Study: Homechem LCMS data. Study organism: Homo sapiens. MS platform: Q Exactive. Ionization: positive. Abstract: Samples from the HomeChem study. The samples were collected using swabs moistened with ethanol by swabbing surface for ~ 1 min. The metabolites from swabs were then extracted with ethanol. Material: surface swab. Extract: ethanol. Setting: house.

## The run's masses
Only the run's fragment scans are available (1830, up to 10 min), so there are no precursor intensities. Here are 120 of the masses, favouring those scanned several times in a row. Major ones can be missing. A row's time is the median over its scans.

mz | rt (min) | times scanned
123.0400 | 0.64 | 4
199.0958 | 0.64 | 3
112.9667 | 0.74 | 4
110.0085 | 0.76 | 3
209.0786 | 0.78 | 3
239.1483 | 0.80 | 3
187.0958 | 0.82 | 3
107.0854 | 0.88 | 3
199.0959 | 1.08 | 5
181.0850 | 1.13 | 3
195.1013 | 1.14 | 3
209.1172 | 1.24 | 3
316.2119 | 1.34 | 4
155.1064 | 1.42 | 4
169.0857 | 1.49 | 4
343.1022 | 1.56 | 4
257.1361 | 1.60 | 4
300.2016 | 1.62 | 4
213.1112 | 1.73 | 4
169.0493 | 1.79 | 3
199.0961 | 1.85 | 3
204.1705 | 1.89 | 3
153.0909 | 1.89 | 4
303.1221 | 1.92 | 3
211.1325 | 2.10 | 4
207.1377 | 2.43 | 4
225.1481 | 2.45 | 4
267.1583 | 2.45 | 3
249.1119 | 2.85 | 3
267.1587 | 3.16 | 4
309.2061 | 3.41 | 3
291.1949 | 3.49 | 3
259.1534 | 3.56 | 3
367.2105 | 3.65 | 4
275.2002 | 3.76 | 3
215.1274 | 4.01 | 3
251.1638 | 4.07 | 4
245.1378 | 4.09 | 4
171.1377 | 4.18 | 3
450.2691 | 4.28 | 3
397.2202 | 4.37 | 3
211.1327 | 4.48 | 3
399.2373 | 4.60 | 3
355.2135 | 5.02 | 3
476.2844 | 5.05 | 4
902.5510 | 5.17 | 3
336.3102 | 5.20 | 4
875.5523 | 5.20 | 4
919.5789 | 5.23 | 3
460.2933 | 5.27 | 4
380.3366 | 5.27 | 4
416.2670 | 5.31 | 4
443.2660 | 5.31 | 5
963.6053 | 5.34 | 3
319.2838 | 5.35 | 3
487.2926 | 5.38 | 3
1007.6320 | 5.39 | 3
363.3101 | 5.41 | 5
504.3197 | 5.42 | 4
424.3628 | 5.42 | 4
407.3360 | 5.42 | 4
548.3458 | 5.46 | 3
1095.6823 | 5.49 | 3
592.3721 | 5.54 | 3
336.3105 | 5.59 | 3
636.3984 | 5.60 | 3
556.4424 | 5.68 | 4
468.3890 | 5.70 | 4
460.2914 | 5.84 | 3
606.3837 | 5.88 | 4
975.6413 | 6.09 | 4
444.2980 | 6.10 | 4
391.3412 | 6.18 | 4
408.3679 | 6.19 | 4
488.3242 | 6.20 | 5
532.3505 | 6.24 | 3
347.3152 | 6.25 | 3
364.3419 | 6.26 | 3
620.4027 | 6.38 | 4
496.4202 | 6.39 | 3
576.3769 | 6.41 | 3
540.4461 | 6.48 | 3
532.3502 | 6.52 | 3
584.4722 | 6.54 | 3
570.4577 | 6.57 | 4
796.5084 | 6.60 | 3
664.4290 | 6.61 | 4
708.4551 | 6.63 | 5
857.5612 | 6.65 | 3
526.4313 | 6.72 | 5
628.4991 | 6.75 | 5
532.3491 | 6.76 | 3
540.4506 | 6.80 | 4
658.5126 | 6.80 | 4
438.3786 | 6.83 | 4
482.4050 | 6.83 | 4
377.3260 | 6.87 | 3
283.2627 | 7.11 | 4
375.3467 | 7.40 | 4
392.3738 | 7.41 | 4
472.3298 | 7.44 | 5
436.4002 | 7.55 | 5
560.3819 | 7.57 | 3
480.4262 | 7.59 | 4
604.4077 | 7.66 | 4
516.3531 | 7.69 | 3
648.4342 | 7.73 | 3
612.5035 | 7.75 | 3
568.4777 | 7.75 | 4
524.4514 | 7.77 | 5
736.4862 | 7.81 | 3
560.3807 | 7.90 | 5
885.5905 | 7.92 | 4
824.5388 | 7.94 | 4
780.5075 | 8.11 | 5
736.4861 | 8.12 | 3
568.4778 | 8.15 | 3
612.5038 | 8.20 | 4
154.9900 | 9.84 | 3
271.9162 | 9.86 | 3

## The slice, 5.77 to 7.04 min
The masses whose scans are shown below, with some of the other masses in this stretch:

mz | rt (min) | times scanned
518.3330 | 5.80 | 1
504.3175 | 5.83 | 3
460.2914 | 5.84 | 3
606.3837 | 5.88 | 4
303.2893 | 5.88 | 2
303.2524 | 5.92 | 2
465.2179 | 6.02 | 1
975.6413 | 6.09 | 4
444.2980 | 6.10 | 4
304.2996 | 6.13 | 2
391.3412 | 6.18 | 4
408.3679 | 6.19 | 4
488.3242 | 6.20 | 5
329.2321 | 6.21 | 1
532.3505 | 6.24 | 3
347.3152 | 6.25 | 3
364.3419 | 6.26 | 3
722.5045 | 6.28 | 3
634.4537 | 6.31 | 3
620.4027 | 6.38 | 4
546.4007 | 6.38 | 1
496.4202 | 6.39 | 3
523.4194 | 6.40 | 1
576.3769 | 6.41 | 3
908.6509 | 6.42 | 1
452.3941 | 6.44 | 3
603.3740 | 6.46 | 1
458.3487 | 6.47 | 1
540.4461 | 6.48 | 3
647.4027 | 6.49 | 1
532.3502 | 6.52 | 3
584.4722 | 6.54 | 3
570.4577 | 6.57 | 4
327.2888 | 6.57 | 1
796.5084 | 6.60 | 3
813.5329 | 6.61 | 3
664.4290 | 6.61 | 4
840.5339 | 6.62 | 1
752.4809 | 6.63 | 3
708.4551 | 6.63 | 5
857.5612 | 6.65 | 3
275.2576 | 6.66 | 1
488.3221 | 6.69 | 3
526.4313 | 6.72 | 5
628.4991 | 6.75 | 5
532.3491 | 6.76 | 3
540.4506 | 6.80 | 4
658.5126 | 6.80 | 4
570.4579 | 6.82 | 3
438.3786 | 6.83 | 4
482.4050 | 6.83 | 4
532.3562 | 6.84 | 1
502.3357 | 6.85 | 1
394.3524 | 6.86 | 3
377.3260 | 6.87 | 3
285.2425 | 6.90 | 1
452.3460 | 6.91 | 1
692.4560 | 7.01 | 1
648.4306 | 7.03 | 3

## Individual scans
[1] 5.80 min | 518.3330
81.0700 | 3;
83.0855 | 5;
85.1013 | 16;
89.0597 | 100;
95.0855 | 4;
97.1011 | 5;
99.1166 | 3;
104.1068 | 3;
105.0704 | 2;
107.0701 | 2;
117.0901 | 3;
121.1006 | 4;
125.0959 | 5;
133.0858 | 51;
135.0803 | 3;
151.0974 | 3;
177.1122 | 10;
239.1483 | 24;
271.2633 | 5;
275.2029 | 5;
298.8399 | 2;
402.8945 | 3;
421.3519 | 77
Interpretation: [M+NH4]+ of C23H48O9S; a weak lead is CCCCCCCCCCCCCOCCOCCOCCOCCOCCOS(=O)(=O)O or something close to it. Estimated probability 0.70. Class: Organic sulfuric acids and derivatives.
Fragment ions:
  m/z 421.3519 C23H49O6+ (H3NO3S lost)
  m/z 275.2029 C15H31O2S+
  m/z 271.2633 C17H35O2+
  m/z 239.1483 C10H23O6+
  m/z 177.1122 C8H17O4+
  m/z 133.0858 C6H13O3+
  m/z 125.0959 C8H13O+
  m/z 97.1011 C7H13+
  m/z 89.0597 C4H9O2+
  m/z 85.1013 C6H13+
  m/z 83.0855 C6H11+

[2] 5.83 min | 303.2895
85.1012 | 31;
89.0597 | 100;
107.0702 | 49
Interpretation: Ion C18H39O3+, likely [M+H]+ of C18H38O3; structure open. Estimated probability 0.98.
Fragment ions:
  m/z 107.0702 C4H11O3+ (C14H28 lost)
  m/z 85.1012 C6H13+
Possible structures for C18H38O3 [M+H]+ (probability):
  2-(2-tetradecoxyethoxy)ethanol, CCCCCCCCCCCCCCOCCOCCO 0.32
  other 0.68

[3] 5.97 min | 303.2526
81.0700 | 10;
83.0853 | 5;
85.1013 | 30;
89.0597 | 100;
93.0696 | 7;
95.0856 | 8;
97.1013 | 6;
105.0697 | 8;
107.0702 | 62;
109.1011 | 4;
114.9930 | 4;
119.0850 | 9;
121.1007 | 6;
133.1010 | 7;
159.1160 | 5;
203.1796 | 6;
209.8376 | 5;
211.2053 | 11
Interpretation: Ion C17H35O4+, likely [M+H]+ of C17H34O4; structure open. Estimated probability 0.88.
Fragment ions:
  m/z 211.2053 C14H27O+ (C3H8O3 lost)
  m/z 203.1796 C15H23+
  m/z 159.1160 C12H15+
  m/z 133.1010 C10H13+
  m/z 121.1007 C9H13+
  m/z 119.0850 C9H11+
  m/z 109.1011 C8H13+
  m/z 107.0702 C4H11O3+ (C13H24O lost)
  m/z 105.0697 C8H9+
  m/z 97.1013 C7H13+
  m/z 95.0856 C7H11+
  m/z 93.0696 C7H9+
  m/z 85.1013 C6H13+
  m/z 83.0853 C6H11+
  m/z 81.0700 C6H9+
Possible structures for C17H34O4 [M+H]+ (probability):
  2-(2-hydroxyethoxy)ethyl tridecanoate, CCCCCCCCCCCCC(=O)OCCOCCO 0.15
  other 0.85

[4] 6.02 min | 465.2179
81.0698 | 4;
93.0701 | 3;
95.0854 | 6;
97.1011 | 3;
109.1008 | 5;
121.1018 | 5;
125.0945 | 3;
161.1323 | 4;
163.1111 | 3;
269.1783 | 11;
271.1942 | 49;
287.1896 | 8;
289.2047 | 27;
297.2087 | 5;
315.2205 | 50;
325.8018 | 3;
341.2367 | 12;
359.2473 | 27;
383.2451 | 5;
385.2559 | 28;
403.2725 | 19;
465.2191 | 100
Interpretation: By mass alone: 163.1111 C11H15O+, 161.1323 C12H17+, 109.1008 C8H13+, 97.1011 C7H13+, 95.0854 C7H11+, 93.0701 C7H9+, 81.0698 C6H9+.

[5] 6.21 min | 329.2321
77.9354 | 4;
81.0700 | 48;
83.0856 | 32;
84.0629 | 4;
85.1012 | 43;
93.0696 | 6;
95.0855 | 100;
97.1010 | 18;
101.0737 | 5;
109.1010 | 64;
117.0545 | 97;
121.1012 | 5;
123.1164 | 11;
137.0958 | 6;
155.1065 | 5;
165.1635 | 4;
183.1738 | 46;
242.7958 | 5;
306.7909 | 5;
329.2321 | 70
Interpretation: Best ion formula, uncertain: C18H33O5+. Estimated probability 0.75.
Fragment ions:
  m/z 329.2321 precursor
  m/z 183.1738 C12H23O+ (C6H10O4 lost)
  m/z 165.1635 C12H21+ (C6H12O5 lost)
  m/z 155.1065 C9H15O2+ (C9H18O3 lost)
  m/z 137.0958 C9H13O+ (C9H20O4 lost)
  m/z 123.1164 C9H15+
  m/z 121.1012 C9H13+
  m/z 117.0545 C5H9O3+
  m/z 109.1010 C8H13+
  m/z 97.1010 C7H13+
  m/z 95.0855 C7H11+
  m/z 93.0696 C7H9+
  m/z 85.1012 C6H13+
  m/z 83.0856 C6H11+
  m/z 81.0700 C6H9+

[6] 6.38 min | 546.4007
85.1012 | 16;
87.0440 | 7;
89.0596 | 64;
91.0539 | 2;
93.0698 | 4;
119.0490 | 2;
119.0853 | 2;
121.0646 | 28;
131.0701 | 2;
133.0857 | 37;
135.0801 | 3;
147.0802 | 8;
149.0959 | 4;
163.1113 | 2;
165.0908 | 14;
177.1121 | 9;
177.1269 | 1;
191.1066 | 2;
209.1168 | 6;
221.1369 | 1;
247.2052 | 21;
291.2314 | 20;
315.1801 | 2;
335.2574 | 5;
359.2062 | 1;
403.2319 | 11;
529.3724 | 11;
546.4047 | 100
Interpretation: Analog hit: Nonoxynol-9 | CCCCCCCCCc1ccc(OCCOCCOCCOCCOCCOCCOCCOCCOCCO)cc1 | [M+NH4]+ | delta -88.0524 | -C4H8O2. Ion C29H56NO8+, neutral C29H52O8. The link is tentative.
Fragment ions:
  m/z 546.4047 precursor
  m/z 529.3724 C29H53O8+ (NH3 lost)
  m/z 403.2319 C20H35O8+ (C9H21N lost)
  m/z 291.2314 C19H31O2+
  m/z 247.2052 C17H27O+
  m/z 209.1168 C12H17O3+
  m/z 191.1066 C12H15O2+
  m/z 165.0908 C10H13O2+
  m/z 163.1113 C11H15O+
  m/z 149.0959 C10H13O+
  m/z 147.0802 C10H11O+
  m/z 135.0801 C9H11O+
  m/z 131.0701 C6H11O3+
  m/z 121.0646 C8H9O+
  m/z 119.0853 C9H11+
  m/z 119.0490 C8H7O+
  m/z 93.0698 C7H9+
  m/z 91.0539 C7H7+
  m/z 87.0440 C4H7O2+
  m/z 85.1012 C6H13+

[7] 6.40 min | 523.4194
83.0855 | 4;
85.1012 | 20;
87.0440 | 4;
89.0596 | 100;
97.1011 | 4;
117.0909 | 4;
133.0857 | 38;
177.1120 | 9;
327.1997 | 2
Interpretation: Composition C28H59O8+; not identified further. Estimated probability 0.99. Class: Organooxygen compounds.
Fragment ions:
  m/z 97.1011 C7H13+
  m/z 87.0440 C4H7O2+
  m/z 85.1012 C6H13+
  m/z 83.0855 C6H11+

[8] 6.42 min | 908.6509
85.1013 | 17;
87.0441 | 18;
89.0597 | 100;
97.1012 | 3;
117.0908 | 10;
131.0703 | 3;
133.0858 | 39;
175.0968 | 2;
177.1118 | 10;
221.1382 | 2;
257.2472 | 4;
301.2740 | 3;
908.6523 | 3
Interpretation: Ion C44H94NO17+, likely [M+NH4]+ of C44H90O17; structure open. Estimated probability 0.96. Class: Organooxygen compounds.
Fragment ions:
  m/z 908.6523 precursor
  m/z 177.1118 C8H17O4+
  m/z 133.0858 C6H13O3+
  m/z 117.0908 C6H13O2+
  m/z 89.0597 C4H9O2+
  m/z 87.0441 C4H7O2+
  m/z 85.1013 C6H13+

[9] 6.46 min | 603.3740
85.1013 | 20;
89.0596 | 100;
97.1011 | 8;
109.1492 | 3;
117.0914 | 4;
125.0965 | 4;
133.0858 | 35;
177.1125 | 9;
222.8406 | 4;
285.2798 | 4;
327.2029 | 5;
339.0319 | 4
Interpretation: [M+H]+ of C28H58O11S; a weak lead is CCCCCCCCCCCCCCOCCOCCOCCOCCOCCOCCOCCOS(=O)(=O)O or something close to it. Estimated probability 0.52. Class: Organic sulfuric acids and derivatives.
Fragment ions:
  m/z 177.1125 C8H17O4+
  m/z 133.0858 C6H13O3+
  m/z 97.1011 C7H13+
  m/z 89.0596 C4H9O2+
  m/z 85.1013 C6H13+

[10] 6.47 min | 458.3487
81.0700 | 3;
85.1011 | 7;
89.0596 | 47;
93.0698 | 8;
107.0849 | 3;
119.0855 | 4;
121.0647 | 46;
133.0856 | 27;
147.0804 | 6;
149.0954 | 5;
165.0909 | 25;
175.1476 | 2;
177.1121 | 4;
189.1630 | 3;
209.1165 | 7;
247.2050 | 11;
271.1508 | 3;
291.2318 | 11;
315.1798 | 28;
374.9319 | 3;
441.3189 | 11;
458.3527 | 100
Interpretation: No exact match. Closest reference: MG 18:3 ([M+NH4]+ 370.2952), shifted by +88.0524 (+C4H8O2). Likely C25H44O6, observed as [M+NH4]+. The scaffold is a hypothesis.
Fragment ions:
  m/z 315.1798 C16H27O6+ (C9H21N lost)
  m/z 247.2050 C17H27O+
  m/z 209.1165 C12H17O3+
  m/z 165.0909 C10H13O2+
  m/z 147.0804 C10H11O+
  m/z 121.0647 C8H9O+
  m/z 93.0698 C7H9+
  m/z 85.1011 C6H13+

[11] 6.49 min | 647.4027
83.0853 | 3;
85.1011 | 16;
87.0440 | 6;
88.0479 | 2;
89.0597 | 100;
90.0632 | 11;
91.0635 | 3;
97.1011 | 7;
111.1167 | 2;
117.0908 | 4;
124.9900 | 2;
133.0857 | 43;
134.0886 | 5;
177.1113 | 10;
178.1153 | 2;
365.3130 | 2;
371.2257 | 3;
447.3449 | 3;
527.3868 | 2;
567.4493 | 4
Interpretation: Composition C30H63O12S+; not identified further. Another ion of the same compound would help confirm this. Estimated probability 0.91.
Fragment ions:
  m/z 177.1113 C8H17O4+
  m/z 133.0857 C6H13O3+
  m/z 97.1011 C7H13+
  m/z 89.0597 C4H9O2+
  m/z 87.0440 C4H7O2+
  m/z 85.1011 C6H13+

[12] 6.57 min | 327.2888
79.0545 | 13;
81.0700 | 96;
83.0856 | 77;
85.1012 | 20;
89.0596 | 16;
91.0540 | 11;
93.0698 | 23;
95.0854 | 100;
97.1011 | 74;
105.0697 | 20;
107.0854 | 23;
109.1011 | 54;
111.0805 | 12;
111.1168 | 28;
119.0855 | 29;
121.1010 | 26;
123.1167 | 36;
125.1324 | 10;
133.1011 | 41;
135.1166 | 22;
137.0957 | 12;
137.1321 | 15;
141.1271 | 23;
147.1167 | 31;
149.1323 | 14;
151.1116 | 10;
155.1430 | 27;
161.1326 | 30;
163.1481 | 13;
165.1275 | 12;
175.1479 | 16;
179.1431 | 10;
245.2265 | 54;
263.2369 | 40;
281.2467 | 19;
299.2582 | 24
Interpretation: Level 3: related to FA 18:2 ethyl ester, with +H2O (+18.0106 Da). That gives C20H39O3+. Reads as water added: a hydrated form, or a less dehydrated ion of the same compound.
Fragment ions:
  m/z 281.2467 C18H33O2+ (C2H6O lost)
  m/z 263.2369 C18H31O+
  m/z 245.2265 C18H29+
  m/z 179.1431 C12H19O+
  m/z 175.1479 C13H19+
  m/z 165.1275 C11H17O+
  m/z 163.1481 C12H19+
  m/z 161.1326 C12H17+
  m/z 155.1430 C10H19O+ (C10H20O2 lost)
  m/z 151.1116 C10H15O+
  m/z 149.1323 C11H17+
  m/z 147.1167 C11H15+
  m/z 141.1271 C9H17O+ (C11H22O2 lost)
  m/z 137.1321 C10H17+ (C10H22O3 lost)
  m/z 137.0957 C9H13O+
  m/z 135.1166 C10H15+
  m/z 133.1011 C10H13+
  m/z 123.1167 C9H15+
  m/z 121.1010 C9H13+
  m/z 119.0855 C9H11+
  m/z 111.1168 C8H15+
  m/z 111.0805 C7H11O+
  m/z 109.1011 C8H13+
  m/z 107.0854 C8H11+
  m/z 105.0697 C8H9+
  m/z 97.1011 C7H13+
  m/z 95.0854 C7H11+
  m/z 93.0698 C7H9+
  m/z 91.0540 C7H7+
  m/z 85.1012 C6H13+
  m/z 83.0856 C6H11+
  m/z 81.0700 C6H9+
  m/z 79.0545 C6H7+

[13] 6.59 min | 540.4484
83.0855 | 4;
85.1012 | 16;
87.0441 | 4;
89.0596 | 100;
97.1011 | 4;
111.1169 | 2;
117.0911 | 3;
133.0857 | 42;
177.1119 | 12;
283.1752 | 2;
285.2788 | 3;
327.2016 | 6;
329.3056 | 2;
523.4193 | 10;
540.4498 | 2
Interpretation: [M+NH4]+ of C28H58O8; a weak lead is CCCCCCCCCCCCCCOCCOCCOCCOCCOCCOCCOCCO or something close to it. Estimated probability 0.53. Class: Organooxygen compounds.
Fragment ions:
  m/z 540.4498 precursor
  m/z 523.4193 C28H59O8+ (NH3 lost)
  m/z 327.2016 C14H31O8+
  m/z 85.1012 C6H13+
  m/z 83.0855 C6H11+

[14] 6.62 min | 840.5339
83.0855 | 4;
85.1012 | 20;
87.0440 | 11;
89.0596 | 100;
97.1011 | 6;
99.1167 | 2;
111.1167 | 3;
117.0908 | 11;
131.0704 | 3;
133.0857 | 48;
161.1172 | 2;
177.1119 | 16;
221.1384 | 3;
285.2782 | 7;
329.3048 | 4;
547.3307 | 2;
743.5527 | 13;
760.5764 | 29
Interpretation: [M+NH4]+ of C38H78O16S; a weak lead is CCCCCCCCCCCCCCOCCOCCOCCOCCOCCOCCOCCOCCOCCOCCOCCOCCOS(=O)(=O)O or something close to it. Estimated probability 0.64.
Fragment ions:
  m/z 743.5527 C38H79O13+ (H3NO3S lost)
  m/z 329.3048 C20H41O3+
  m/z 285.2782 C18H37O2+
  m/z 177.1119 C8H17O4+
  m/z 133.0857 C6H13O3+
  m/z 117.0908 C6H13O2+
  m/z 97.1011 C7H13+
  m/z 89.0596 C4H9O2+
  m/z 87.0440 C4H7O2+
  m/z 85.1012 C6H13+

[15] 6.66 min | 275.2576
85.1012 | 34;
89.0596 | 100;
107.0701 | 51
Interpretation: Ion C16H35O3+, likely [M+H]+ of C16H34O3; structure open. Estimated probability 0.99. Class: Organooxygen compounds.
Fragment ions:
  m/z 107.0701 C4H11O3+ (C12H24 lost)
  m/z 85.1012 C6H13+ (C10H22O3 lost)
Possible structures for C16H34O3 [M+H]+ (probability):
  2-(2-dodecoxyethoxy)ethanol, CCCCCCCCCCCCOCCOCCO 0.57
  other 0.43

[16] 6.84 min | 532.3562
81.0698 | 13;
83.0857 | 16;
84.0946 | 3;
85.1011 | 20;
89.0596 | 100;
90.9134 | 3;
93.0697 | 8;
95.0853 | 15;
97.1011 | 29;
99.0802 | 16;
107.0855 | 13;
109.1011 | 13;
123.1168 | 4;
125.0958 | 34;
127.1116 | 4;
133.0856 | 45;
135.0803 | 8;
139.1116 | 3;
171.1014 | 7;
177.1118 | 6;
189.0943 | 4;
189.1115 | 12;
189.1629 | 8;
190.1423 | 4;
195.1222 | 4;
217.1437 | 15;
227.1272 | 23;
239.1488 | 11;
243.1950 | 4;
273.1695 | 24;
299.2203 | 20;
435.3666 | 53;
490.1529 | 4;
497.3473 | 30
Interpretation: By mass alone: 171.1014 C9H15O3+, 135.0803 C9H11O+, 133.0856 C6H13O3+, 125.0958 C8H13O+, 109.1011 C8H13+, 107.0855 C8H11+, 99.0802 C6H11O+, 97.1011 C7H13+, 95.0853 C7H11+, 93.0697 C7H9+, 89.0596 C4H9O2+, 85.1011 C6H13+, 83.0857 C6H11+, 81.0698 C6H9+. Often a marker: 133.0856 (polyethylene glycol unit), 89.0596 (polyethylene glycol unit); isomers are possible.

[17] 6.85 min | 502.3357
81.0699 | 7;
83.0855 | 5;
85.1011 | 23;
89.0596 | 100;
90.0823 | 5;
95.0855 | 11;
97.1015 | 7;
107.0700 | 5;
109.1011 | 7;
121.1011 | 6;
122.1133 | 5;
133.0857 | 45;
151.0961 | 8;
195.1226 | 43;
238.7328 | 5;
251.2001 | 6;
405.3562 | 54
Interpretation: By mass alone: 151.0961 C6H15O4+, 133.0857 C6H13O3+, 121.1011 C9H13+, 109.1011 C8H13+, 107.0700 C4H11O3+, 97.1015 C7H13+, 95.0855 C7H11+, 89.0596 C4H9O2+, 85.1011 C6H13+, 83.0855 C6H11+, 81.0699 C6H9+. Often a marker: 133.0857 (polyethylene glycol unit), 89.0596 (polyethylene glycol unit); isomers are possible.

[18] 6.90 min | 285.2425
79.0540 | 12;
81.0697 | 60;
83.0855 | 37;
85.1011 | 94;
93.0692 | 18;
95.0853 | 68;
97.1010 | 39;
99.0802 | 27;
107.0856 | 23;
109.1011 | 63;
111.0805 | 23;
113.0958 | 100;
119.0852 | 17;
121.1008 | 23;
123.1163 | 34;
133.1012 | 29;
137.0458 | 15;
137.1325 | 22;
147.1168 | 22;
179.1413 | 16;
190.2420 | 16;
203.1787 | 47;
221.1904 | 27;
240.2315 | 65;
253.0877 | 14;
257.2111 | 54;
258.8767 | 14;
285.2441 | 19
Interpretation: Ion C17H33O3+, likely [M+H]+ of C17H32O3; structure open. Estimated probability 0.95.
Fragment ions:
  m/z 285.2441 precursor
  m/z 257.2111 C15H29O3+ (C2H4 lost)
  m/z 221.1904 C15H25O+
  m/z 203.1787 C15H23+
  m/z 147.1168 C11H15+
  m/z 137.1325 C10H17+ (C7H16O3 lost)
  m/z 133.1012 C10H13+
  m/z 123.1163 C9H15+ (C8H18O3 lost)
  m/z 121.1008 C9H13+
  m/z 119.0852 C9H11+
  m/z 113.0958 C7H13O+ (C10H20O2 lost)
  m/z 111.0805 C7H11O+ (C10H22O2 lost)
  m/z 109.1011 C8H13+ (C9H20O3 lost)
  m/z 107.0856 C8H11+
  m/z 99.0802 C6H11O+ (C11H22O2 lost)
  m/z 97.1010 C7H13+ (C10H20O3 lost)
  m/z 95.0853 C7H11+ (C10H22O3 lost)
  m/z 93.0692 C7H9+
  m/z 85.1011 C6H13+
  m/z 83.0855 C6H11+
  m/z 81.0697 C6H9+
  m/z 79.0540 C6H7+

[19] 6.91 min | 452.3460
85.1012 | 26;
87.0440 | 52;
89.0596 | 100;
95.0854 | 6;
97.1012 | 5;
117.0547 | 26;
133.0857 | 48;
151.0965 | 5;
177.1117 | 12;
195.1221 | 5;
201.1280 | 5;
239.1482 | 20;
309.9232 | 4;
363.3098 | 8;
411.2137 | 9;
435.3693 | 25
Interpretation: By mass alone: 151.0965 C6H15O4+, 133.0857 C6H13O3+, 117.0547 C5H9O3+, 95.0854 C7H11+, 89.0596 C4H9O2+, 87.0440 C4H7O2+, 85.1012 C6H13+. Often a marker: 133.0857 (polyethylene glycol unit), 89.0596 (polyethylene glycol unit); isomers are possible.

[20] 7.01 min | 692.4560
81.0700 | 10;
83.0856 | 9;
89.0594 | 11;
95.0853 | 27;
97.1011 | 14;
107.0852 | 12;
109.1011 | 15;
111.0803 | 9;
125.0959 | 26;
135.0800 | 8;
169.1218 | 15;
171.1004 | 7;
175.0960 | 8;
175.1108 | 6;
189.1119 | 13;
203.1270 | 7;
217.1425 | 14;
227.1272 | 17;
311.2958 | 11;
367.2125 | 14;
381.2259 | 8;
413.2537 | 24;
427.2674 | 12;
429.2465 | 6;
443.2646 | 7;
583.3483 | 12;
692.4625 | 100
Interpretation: Candidate ion formulas, none certain: C35H66NO12+ 0.34. By mass alone: 169.1218 C10H17O2+, 135.0800 C9H11O+, 125.0959 C8H13O+, 111.0803 C7H11O+, 109.1011 C8H13+, 107.0852 C8H11+, 97.1011 C7H13+, 95.0853 C7H11+, 89.0594 C4H9O2+, 83.0856 C6H11+, 81.0700 C6H9+. Often a marker: 89.0594 (polyethylene glycol unit); isomers are possible.

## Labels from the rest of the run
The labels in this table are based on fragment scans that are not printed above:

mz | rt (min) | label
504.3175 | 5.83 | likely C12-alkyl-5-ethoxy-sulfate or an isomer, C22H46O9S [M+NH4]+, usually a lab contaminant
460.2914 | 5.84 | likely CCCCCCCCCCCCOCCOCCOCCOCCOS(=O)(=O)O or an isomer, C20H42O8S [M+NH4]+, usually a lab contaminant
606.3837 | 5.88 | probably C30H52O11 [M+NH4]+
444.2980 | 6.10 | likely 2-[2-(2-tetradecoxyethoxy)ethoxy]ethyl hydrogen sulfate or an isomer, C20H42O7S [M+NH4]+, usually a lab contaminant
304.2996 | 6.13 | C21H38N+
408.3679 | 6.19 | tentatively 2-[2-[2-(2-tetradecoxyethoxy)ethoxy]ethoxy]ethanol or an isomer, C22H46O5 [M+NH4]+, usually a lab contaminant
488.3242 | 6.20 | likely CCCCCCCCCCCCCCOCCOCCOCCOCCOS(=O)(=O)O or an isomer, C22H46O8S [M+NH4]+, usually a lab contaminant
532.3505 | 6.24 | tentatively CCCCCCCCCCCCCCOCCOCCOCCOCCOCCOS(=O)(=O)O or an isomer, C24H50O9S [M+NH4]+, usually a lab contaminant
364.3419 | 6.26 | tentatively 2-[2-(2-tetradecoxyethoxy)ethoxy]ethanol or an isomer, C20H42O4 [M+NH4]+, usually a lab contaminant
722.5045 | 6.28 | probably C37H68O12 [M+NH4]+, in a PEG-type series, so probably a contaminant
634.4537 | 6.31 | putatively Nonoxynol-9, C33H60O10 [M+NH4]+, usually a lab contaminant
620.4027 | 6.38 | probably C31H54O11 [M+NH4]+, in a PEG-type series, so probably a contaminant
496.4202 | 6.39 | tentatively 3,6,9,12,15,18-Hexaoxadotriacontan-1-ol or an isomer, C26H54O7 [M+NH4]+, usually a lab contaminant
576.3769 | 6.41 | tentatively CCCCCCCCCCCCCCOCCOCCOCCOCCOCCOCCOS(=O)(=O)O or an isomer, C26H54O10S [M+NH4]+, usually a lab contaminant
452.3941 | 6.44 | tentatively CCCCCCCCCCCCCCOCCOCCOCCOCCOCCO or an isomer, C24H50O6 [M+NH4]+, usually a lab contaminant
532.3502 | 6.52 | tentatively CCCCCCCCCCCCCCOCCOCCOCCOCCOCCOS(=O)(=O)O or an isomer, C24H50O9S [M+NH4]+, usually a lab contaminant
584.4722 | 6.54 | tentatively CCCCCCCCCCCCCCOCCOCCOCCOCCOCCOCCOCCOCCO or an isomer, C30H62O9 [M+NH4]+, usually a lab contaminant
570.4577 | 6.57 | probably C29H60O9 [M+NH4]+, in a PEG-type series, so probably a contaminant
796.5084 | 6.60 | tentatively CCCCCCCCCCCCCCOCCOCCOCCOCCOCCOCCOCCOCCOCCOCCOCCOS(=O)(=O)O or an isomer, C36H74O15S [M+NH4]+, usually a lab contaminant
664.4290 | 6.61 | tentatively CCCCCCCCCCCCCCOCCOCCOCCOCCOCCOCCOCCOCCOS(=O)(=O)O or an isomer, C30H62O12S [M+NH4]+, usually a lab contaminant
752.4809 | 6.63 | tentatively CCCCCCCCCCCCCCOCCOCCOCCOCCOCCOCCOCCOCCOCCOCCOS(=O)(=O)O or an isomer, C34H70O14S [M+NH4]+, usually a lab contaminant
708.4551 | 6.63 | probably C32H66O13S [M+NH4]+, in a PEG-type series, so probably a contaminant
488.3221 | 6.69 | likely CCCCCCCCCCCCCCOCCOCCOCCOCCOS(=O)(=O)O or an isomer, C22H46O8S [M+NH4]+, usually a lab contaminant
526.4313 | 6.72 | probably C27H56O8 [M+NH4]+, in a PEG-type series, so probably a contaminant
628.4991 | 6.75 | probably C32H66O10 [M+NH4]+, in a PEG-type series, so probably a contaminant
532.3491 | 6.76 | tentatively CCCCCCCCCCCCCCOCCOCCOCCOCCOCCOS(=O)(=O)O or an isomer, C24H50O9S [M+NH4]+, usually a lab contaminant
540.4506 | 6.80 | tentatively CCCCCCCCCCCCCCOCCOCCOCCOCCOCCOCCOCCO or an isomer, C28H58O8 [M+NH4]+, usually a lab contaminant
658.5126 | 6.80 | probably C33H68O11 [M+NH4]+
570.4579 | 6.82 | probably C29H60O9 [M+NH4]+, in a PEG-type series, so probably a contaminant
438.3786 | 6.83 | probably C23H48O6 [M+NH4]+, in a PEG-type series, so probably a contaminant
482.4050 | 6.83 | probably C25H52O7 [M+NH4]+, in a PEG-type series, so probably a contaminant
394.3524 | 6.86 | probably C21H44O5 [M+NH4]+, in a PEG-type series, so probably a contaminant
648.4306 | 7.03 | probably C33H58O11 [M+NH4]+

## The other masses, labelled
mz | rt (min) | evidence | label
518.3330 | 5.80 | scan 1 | tentatively CCCCCCCCCCCCCOCCOCCOCCOCCOCCOS(=O)(=O)O or an isomer, C23H48O9S [M+NH4]+, usually a lab contaminant
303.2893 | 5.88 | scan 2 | probably C18H38O3 [M+H]+, in a PEG-type series, so probably a contaminant
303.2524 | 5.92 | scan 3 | probably C17H34O4 [M+H]+
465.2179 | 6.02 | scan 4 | unknown
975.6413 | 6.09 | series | likely a PEG-type polymer or detergent, one of a series 44.026 Da apart in neutral mass
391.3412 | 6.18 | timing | probably [M+H]+ of the molecule that gives 408.3679 (C22H46O5), usually a lab contaminant
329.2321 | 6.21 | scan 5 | tentatively C18H33O5+
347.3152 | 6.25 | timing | probably [M+H]+ of the molecule that gives 364.3419 (tentatively 2-[2-(2-tetradecoxyethoxy)ethoxy]ethanol or an isomer), usually a lab contaminant
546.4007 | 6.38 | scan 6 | probably C29H52O8 [M+NH4]+, in a PEG-type series, so probably a contaminant
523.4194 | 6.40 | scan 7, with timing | probably [M+H]+ of the molecule that gives 540.4461 (tentatively CCCCCCCCCCCCCCOCCOCCOCCOCCOCCOCCOCCO or an isomer), usually a lab contaminant
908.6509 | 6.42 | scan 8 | probably C44H90O17 [M+NH4]+, in a PEG-type series, so probably a contaminant
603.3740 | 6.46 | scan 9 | tentatively CCCCCCCCCCCCCCOCCOCCOCCOCCOCCOCCOCCOS(=O)(=O)O or an isomer, C28H58O11S [M+H]+, usually a lab contaminant
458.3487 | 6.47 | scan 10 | probably C25H44O6 [M+NH4]+, in a PEG-type series, so probably a contaminant
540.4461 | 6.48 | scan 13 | tentatively CCCCCCCCCCCCCCOCCOCCOCCOCCOCCOCCOCCO or an isomer, C28H58O8 [M+NH4]+, usually a lab contaminant
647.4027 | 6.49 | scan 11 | probably C30H63O12S+
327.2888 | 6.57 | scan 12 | C20H39O3+
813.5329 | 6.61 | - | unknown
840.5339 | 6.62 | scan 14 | tentatively CCCCCCCCCCCCCCOCCOCCOCCOCCOCCOCCOCCOCCOCCOCCOCCOCCOS(=O)(=O)O or an isomer, C38H78O16S [M+NH4]+, usually a lab contaminant
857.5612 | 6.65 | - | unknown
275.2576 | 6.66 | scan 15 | probably C16H34O3 [M+H]+, in a PEG-type series, so probably a contaminant
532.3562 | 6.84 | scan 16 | unknown
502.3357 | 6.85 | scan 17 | unknown
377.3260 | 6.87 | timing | probably [M+H]+ of the molecule that gives 394.3524 (C21H44O5), in a PEG-type series, so probably a contaminant
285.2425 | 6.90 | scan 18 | probably C17H32O3 [M+H]+
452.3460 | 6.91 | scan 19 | unknown
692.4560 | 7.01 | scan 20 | unknown

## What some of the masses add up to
- At 6.19 min, 2 masses probably come from one molecule, tentatively 2-[2-[2-(2-tetradecoxyethoxy)ethoxy]ethoxy]ethanol or an isomer (C22H46O5), usually a lab contaminant: 408.3679 [M+NH4]+ and 391.3412 [M+H]+.
- At 6.26 min, 2 masses probably come from one molecule, tentatively 2-[2-(2-tetradecoxyethoxy)ethoxy]ethanol or an isomer (C20H42O4), usually a lab contaminant: 364.3419 [M+NH4]+ and 347.3152 [M+H]+.
- At 6.48 min, 2 masses probably come from one molecule, tentatively CCCCCCCCCCCCCCOCCOCCOCCOCCOCCOCCOCCO or an isomer (C28H58O8), usually a lab contaminant: 540.4461 [M+NH4]+ and 523.4194 [M+H]+.
- At 6.86 min, 2 masses probably come from one molecule, C21H44O5, in a PEG-type series, so probably a contaminant: 394.3524 [M+NH4]+ and 377.3260 [M+H]+.